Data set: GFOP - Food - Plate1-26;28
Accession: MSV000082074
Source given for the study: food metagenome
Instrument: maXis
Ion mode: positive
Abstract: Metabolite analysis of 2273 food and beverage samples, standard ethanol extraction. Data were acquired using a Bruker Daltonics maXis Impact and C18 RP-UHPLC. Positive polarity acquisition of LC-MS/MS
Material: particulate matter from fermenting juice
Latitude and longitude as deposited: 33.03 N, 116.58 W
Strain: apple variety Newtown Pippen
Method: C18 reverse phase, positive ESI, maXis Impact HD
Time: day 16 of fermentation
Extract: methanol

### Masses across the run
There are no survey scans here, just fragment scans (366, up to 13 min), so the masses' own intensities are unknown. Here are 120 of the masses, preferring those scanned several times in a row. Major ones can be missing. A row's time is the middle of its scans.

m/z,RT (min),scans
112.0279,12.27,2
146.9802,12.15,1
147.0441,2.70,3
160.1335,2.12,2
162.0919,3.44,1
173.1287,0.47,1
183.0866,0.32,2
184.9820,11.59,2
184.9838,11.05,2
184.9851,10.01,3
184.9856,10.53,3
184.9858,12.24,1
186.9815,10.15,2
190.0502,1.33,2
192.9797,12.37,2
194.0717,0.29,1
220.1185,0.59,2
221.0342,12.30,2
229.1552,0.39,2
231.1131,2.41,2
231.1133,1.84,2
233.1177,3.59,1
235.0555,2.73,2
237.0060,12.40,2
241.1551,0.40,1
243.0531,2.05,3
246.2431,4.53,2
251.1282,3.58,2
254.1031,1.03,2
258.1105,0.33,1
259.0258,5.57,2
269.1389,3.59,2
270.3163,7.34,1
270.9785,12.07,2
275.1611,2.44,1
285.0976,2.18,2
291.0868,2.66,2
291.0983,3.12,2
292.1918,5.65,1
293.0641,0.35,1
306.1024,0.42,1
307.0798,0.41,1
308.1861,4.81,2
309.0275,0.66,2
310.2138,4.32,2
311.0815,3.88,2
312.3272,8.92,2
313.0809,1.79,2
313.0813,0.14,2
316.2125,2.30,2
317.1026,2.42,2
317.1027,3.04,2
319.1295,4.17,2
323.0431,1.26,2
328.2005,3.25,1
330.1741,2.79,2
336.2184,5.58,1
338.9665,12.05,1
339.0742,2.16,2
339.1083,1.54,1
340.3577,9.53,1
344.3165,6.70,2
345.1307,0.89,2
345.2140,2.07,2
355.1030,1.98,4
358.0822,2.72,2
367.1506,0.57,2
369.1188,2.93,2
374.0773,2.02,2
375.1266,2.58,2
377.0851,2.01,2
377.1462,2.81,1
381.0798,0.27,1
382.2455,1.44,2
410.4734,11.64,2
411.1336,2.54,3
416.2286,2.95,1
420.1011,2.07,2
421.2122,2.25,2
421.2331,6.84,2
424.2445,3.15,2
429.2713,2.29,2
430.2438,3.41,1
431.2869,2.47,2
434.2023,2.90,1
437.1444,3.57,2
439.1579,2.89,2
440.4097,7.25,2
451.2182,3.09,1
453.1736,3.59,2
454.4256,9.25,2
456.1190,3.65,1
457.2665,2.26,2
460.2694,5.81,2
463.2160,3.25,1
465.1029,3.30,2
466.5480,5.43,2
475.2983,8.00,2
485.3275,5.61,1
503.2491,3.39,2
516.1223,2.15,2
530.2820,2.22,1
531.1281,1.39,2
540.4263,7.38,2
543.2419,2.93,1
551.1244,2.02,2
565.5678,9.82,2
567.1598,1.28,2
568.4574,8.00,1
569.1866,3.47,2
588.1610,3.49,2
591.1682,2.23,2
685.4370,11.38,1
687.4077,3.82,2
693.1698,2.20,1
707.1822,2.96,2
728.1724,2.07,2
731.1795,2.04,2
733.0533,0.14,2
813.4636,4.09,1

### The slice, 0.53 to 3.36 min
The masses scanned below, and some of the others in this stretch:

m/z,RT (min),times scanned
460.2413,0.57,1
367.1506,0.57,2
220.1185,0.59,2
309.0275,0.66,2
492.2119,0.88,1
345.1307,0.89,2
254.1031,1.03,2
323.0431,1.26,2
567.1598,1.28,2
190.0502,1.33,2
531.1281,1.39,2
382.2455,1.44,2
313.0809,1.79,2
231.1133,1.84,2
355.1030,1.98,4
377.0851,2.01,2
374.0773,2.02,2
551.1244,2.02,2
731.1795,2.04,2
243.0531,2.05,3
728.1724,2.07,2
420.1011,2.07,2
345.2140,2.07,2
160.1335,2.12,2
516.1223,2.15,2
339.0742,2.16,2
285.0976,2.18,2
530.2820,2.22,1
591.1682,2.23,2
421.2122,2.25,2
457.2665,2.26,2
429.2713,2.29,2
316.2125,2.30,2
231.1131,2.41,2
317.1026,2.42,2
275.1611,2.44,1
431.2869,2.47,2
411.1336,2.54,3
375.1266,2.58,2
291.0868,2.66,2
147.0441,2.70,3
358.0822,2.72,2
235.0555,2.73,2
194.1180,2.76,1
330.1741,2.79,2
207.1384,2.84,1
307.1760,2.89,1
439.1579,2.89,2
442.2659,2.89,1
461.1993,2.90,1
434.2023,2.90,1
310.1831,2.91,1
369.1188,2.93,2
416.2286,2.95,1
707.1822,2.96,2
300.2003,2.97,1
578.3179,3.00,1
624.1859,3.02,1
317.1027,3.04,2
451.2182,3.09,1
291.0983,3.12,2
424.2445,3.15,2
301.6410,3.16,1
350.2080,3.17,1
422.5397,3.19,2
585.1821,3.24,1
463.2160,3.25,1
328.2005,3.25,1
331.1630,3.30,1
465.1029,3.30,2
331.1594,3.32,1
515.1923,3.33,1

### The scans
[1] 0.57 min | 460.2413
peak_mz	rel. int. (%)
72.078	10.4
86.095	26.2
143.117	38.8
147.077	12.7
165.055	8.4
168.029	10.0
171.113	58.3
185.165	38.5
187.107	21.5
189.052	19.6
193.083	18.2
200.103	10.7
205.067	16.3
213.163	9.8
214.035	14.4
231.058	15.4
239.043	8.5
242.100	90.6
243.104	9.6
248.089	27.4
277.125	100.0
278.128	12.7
Tentative composition C19H34N5O8+. This spectrum alone may not be enough to confirm it.

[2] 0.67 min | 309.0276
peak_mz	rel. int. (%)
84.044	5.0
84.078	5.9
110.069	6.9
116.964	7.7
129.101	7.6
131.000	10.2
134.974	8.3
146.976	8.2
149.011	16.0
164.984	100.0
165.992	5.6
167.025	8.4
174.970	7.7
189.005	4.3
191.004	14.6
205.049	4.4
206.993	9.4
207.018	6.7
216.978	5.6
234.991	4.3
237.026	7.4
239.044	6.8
Likely metal adduct ion.

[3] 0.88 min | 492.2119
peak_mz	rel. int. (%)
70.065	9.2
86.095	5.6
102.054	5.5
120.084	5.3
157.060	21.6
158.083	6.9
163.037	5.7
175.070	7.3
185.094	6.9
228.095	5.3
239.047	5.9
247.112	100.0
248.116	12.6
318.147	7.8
Fragments with one fitting formula: 157.060 C6H9N2O3+, 102.054 C4H8NO2+, 70.065 C4H8N+.

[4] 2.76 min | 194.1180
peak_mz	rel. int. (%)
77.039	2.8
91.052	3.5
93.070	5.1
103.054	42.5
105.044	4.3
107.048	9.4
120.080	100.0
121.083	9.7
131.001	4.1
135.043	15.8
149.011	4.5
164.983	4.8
Tentative composition C11H16NO2+. This spectrum alone may not be enough to confirm it.
Possible structures for C11H15NO2 [M+H]+ (probability):
  Ethyl L-phenylalanate, CCOC(=O)C(N)Cc1ccccc1 (44%)
  other (56%)

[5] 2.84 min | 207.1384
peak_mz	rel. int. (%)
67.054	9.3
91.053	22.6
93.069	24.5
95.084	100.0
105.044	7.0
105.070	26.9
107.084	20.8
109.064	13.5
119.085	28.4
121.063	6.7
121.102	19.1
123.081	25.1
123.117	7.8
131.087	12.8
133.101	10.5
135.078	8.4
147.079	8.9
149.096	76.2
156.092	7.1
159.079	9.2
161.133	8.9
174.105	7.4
Likely formula C13H18O2 ([M+H]+, ion C13H19O2+).
Possible structures for C13H18O2 [M+H]+ (probability):
  4-Oxo-b-ionone, CC(=O)C=CC1=C(C)C(=O)CCC1(C)C (6%)
  3,5,5-trimethyl-4-[(E)-3-oxobut-1-enyl]cyclohex-3-en-1-one, CC(=O)C=CC1=C(C)CC(=O)CC1(C)C (4%)
  other (90%)

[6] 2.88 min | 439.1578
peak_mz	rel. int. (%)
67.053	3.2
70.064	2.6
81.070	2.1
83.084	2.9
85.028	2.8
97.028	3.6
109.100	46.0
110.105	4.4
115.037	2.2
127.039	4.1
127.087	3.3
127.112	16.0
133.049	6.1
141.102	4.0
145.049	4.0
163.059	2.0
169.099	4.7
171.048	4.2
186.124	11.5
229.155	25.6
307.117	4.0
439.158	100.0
Tentative composition C19H28NaO10+. Another ion of the same compound would help confirm this.

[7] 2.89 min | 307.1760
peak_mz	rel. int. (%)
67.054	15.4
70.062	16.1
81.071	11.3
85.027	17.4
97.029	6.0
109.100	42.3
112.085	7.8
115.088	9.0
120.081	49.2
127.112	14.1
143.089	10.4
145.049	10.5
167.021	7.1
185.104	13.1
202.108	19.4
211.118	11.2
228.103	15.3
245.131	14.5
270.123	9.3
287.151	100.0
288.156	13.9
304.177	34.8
Losses from the precursor: C6H12O6 to 127.112. Fragments with one fitting formula: 127.112 C8H15O+, 120.081 C8H10N+, 109.100 C8H13+, 97.029 C5H5O2+, 67.054 C5H7+. Often a marker: 120.081 (phenylalanine immonium); isomers are possible.

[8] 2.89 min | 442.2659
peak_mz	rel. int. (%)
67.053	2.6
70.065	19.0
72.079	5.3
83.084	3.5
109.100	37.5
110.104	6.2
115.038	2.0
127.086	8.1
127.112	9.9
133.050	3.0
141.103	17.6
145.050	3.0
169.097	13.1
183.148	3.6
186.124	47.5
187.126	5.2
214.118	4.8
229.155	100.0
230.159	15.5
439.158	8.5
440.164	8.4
Likely formula C20H35N5O6 ([M+H]+, ion C20H36N5O6+). A better scan would help confirm this.

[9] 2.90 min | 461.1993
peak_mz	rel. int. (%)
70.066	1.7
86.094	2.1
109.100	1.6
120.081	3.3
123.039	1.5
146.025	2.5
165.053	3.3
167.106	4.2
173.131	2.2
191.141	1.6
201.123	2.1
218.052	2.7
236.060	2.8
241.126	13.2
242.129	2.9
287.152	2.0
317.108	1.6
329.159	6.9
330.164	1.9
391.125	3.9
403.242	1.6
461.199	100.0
Fragments with one fitting formula: 120.081 C8H10N+. Often a marker: 120.081 (phenylalanine immonium); isomers are possible.

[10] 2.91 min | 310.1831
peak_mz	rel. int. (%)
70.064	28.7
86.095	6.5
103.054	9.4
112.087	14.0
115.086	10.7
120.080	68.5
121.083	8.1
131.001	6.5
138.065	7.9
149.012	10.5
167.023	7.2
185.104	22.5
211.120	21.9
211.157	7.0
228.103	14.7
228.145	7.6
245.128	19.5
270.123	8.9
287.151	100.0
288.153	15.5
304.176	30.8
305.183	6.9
Fragments with one fitting formula: 120.080 C8H10N+, 115.086 C5H11N2O+, 112.087 C5H10N3+, 103.054 C8H7+. Often a marker: 120.080 (phenylalanine immonium); isomers are possible.

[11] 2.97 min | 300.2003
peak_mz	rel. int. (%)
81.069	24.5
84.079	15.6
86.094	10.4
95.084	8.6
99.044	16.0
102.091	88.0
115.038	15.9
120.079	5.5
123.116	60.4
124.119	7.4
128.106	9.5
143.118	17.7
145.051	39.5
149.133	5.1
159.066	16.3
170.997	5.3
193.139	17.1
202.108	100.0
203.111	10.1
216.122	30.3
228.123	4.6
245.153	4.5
Reads as magnesium adduct ion (MgC12H31NO4Na+).

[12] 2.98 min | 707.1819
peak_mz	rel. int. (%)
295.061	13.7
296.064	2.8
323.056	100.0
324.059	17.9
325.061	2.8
Tentative composition C32H35O18+.

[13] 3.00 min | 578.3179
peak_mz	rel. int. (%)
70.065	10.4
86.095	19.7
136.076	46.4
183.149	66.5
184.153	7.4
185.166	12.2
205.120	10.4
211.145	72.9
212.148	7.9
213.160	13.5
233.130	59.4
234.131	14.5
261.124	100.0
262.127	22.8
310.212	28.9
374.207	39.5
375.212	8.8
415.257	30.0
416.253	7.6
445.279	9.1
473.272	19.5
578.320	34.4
Likely formula C28H43N5O8 ([M+H]+, ion C28H44N5O8+).

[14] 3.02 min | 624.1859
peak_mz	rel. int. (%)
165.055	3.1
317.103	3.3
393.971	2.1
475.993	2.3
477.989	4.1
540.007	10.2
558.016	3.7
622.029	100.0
Tentative composition C27H34N3O12S+. Much of the strong signal is not assigned to this ion.

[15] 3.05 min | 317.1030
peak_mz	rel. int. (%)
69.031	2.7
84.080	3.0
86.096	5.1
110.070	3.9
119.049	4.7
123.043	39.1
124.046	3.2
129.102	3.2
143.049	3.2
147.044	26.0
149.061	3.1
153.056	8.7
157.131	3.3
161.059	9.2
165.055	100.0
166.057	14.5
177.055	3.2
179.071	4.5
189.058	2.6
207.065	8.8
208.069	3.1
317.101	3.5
Fragment formulas: 165.055 C9H9O3+, 147.044 C9H7O2+, 123.043 C7H7O2+. Likely formula C17H16O6 ([M+H]+, ion C17H17O6+).

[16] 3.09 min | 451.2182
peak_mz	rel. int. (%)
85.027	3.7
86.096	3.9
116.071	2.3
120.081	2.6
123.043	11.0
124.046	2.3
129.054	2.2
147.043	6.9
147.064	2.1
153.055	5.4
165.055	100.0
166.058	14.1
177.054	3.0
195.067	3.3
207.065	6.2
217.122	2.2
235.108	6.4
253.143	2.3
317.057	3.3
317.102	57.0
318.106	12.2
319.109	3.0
Likely formula C20H34O11 ([M+H]+, ion C20H35O11+). A better scan would help confirm this.
Possible structures for C20H34O11 [M+H]+ (probability):
  CC(CC=CCC(C)C(CC(=O)O)OC1OC(CO)C(O)C(O)C1O)C(O)CC(=O)O (19%)
  other (81%)

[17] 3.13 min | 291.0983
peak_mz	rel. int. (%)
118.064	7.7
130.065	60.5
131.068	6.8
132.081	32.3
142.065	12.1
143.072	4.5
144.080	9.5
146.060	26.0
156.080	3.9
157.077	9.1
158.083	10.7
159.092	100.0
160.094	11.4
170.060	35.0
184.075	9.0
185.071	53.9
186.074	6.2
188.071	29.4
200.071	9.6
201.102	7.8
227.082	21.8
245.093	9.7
[M+H]+ of C14H14N2O5; best candidate, uncertain: Malonyltryptophan, O=C(O)CC(=O)NC(Cc1c[nH]c2ccccc12)C(=O)O. Likely class: Carboxylic acids and derivatives.
Possible structures for C14H14N2O5 [M+H]+ (probability):
  Malonyltryptophan, O=C(O)CC(=O)NC(Cc1c[nH]c2ccccc12)C(=O)O (66%)
  other (34%)

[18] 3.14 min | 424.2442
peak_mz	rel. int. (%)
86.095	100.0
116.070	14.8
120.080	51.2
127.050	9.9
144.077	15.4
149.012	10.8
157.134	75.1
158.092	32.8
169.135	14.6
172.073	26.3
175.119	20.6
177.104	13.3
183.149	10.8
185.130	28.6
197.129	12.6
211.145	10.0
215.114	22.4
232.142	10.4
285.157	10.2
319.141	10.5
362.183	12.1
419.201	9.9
Fragments with one fitting formula: 127.050 C5H7N2O2+, 120.080 C8H10N+, 116.070 C5H10NO2+. Often a marker: 120.080 (phenylalanine immonium); isomers are possible.

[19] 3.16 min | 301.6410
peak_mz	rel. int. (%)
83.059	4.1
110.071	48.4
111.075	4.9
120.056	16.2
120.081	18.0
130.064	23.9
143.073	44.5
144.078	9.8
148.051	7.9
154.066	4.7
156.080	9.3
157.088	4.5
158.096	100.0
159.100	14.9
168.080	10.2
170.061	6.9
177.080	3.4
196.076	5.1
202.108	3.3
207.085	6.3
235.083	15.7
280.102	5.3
No annotation.

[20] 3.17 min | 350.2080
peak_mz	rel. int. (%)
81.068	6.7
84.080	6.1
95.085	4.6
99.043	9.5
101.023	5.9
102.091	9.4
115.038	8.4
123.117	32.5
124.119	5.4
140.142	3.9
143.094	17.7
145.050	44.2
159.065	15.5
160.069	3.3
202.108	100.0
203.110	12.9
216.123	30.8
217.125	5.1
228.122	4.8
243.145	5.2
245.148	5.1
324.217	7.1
Likely formula C18H27N3O4 ([M+H]+, ion C18H28N3O4+). A better scan would help confirm this.

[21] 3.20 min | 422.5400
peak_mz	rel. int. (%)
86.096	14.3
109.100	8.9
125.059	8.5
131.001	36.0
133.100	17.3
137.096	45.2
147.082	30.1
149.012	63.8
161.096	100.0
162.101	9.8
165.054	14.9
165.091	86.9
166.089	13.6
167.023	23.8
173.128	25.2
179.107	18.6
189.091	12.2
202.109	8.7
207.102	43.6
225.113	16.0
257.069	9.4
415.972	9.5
Fragments with one fitting formula: 137.096 C9H13O+, 86.096 C5H12N+.

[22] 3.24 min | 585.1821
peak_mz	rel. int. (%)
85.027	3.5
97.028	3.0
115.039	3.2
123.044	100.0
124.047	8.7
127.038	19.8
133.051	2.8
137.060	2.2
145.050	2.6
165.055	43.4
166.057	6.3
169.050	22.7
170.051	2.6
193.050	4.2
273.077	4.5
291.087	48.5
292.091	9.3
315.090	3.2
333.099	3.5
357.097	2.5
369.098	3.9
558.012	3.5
Fragment formulas: 291.087 C15H15O6+, 193.050 C10H9O4+, 169.050 C8H9O4+, 165.055 C9H9O3+, 127.038 C6H7O3+, 123.044 C7H7O2+. Tentatively 3-hydroxyphloretin 2'-O-xylosylglucoside, O=C(CCc1ccc(O)c(O)c1)c1c(O)cc(O)cc1OC1OC(COC2OCC(O)C(O)C2O)C(O)C(O)C1O or a related isomer (C26H32O15, [M+H]+). Likely class: Flavonoids.

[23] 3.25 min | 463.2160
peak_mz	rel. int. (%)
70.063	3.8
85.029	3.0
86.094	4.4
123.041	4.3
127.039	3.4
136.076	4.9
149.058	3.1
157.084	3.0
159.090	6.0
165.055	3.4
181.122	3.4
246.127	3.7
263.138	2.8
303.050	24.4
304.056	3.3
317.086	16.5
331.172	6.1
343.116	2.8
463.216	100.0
Composition C19H36NaO11+; not identified further. A better scan would help confirm this.

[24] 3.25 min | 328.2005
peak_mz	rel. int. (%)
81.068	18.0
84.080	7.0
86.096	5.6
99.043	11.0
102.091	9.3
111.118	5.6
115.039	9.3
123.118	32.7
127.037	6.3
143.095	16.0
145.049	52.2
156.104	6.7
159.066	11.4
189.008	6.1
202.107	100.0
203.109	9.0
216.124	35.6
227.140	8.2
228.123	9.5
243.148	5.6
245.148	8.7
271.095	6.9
Fragments with one fitting formula: 115.039 C5H7O3+, 86.096 C5H12N+.

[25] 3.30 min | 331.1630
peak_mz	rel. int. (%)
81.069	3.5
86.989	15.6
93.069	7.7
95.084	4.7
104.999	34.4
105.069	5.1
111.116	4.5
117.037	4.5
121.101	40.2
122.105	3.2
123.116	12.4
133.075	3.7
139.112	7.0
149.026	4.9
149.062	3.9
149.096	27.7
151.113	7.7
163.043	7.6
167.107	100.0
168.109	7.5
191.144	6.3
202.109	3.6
Fragments with one fitting formula: 167.107 C10H15O2+, 149.096 C10H13O+, 123.116 C9H15+, 121.101 C9H13+, 105.069 C8H9+.

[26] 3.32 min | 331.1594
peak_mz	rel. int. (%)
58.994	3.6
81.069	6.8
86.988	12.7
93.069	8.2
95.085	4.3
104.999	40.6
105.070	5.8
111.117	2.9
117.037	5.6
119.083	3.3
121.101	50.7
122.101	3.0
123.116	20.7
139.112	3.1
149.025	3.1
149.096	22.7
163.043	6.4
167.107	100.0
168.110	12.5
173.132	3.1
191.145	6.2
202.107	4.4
Fragments with one fitting formula: 167.107 C10H15O2+, 149.096 C10H13O+, 123.116 C9H15+, 121.101 C9H13+, 93.069 C7H9+.

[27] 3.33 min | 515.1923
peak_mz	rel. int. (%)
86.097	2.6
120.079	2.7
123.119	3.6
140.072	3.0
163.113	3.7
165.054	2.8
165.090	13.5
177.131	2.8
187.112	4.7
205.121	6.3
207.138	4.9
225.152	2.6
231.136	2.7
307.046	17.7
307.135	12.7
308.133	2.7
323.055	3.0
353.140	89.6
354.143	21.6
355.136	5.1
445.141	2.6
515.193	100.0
Tentative composition C22H36NaO10S+.

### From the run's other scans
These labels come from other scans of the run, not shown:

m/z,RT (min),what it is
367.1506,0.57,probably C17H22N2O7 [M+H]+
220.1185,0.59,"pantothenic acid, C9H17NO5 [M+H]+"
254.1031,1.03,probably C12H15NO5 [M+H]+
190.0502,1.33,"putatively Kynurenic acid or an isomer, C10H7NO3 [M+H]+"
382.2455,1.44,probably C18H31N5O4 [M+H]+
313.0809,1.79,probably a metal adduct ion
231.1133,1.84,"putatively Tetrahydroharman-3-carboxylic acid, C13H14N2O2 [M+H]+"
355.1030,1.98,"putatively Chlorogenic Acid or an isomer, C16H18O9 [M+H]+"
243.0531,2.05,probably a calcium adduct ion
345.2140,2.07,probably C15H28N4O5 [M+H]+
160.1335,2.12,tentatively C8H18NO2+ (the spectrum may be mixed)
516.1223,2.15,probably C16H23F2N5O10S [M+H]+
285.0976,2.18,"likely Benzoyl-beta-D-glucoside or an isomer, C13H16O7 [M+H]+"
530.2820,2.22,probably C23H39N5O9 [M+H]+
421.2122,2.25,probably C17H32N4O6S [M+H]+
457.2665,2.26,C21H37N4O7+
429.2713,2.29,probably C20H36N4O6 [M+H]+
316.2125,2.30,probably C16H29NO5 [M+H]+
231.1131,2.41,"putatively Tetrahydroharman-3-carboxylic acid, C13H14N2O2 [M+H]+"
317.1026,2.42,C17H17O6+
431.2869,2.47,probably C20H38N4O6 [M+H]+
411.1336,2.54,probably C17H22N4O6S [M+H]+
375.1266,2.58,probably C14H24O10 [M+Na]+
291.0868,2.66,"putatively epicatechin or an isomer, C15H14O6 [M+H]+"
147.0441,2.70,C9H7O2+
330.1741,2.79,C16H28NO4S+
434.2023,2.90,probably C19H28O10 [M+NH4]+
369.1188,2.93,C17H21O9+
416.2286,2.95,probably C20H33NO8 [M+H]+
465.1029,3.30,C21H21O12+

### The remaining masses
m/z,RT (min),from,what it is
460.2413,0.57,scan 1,tentatively C19H34N5O8+
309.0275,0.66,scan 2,probably a metal adduct ion
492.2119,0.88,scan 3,not assigned
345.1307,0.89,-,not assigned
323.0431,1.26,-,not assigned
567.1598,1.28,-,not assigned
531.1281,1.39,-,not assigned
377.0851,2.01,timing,probably [M+Na]+ of the molecule that gives 355.1030 (putatively Chlorogenic Acid or an isomer)
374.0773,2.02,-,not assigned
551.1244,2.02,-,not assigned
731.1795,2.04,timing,probably [2M+Na]+ of the molecule that gives 355.1030 (putatively Chlorogenic Acid or an isomer)
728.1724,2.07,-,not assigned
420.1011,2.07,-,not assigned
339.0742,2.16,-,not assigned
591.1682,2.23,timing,probably [2M+Na]+ of the molecule that gives 285.0976 (likely Benzoyl-beta-D-glucoside or an isomer)
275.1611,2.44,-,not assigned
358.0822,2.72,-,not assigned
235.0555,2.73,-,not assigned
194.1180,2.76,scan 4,tentatively C11H16NO2+
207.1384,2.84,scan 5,probably C13H18O2 [M+H]+
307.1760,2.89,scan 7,not assigned
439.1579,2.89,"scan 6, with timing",probably [M+Na]+ of the molecule that gives 434.2023 (C19H28O10)
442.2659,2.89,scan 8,probably C20H35N5O6 [M+H]+
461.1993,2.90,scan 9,not assigned
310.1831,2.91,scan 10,not assigned
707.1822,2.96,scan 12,tentatively C32H35O18+
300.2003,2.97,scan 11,probably a magnesium adduct ion
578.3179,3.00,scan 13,probably C28H43N5O8 [M+H]+
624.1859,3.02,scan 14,tentatively C27H34N3O12S+ (the spectrum may be mixed)
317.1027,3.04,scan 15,probably C17H16O6 [M+H]+
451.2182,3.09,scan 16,probably C20H34O11 [M+H]+
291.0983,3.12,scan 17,"tentatively Malonyltryptophan, C14H14N2O5 [M+H]+"
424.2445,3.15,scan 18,not assigned
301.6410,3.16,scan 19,not assigned
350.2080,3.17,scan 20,probably C18H27N3O4 [M+H]+
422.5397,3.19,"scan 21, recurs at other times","not assigned (perhaps background, or a peak's tail)"
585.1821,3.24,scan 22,"tentatively 3-hydroxyphloretin 2'-O-xylosylglucoside or an isomer, C26H32O15 [M+H]+"
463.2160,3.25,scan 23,probably C19H36NaO11+
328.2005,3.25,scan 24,not assigned
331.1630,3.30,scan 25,not assigned
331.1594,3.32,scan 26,not assigned
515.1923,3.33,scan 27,tentatively C22H36NaO10S+

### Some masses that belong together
- At 1.98 min, 3 masses probably come from one molecule, putatively Chlorogenic Acid or an isomer (C16H18O9): 355.1030 [M+H]+, 377.0851 [M+Na]+ and 731.1795 [2M+Na]+.
- At 2.18 min, 2 masses probably come from one molecule, likely Benzoyl-beta-D-glucoside or an isomer (C13H16O7): 285.0976 [M+H]+ and 591.1682 [2M+Na]+.
- At 2.90 min, 2 masses probably come from one molecule, C19H28O10: 434.2023 [M+NH4]+ and 439.1579 [M+Na]+.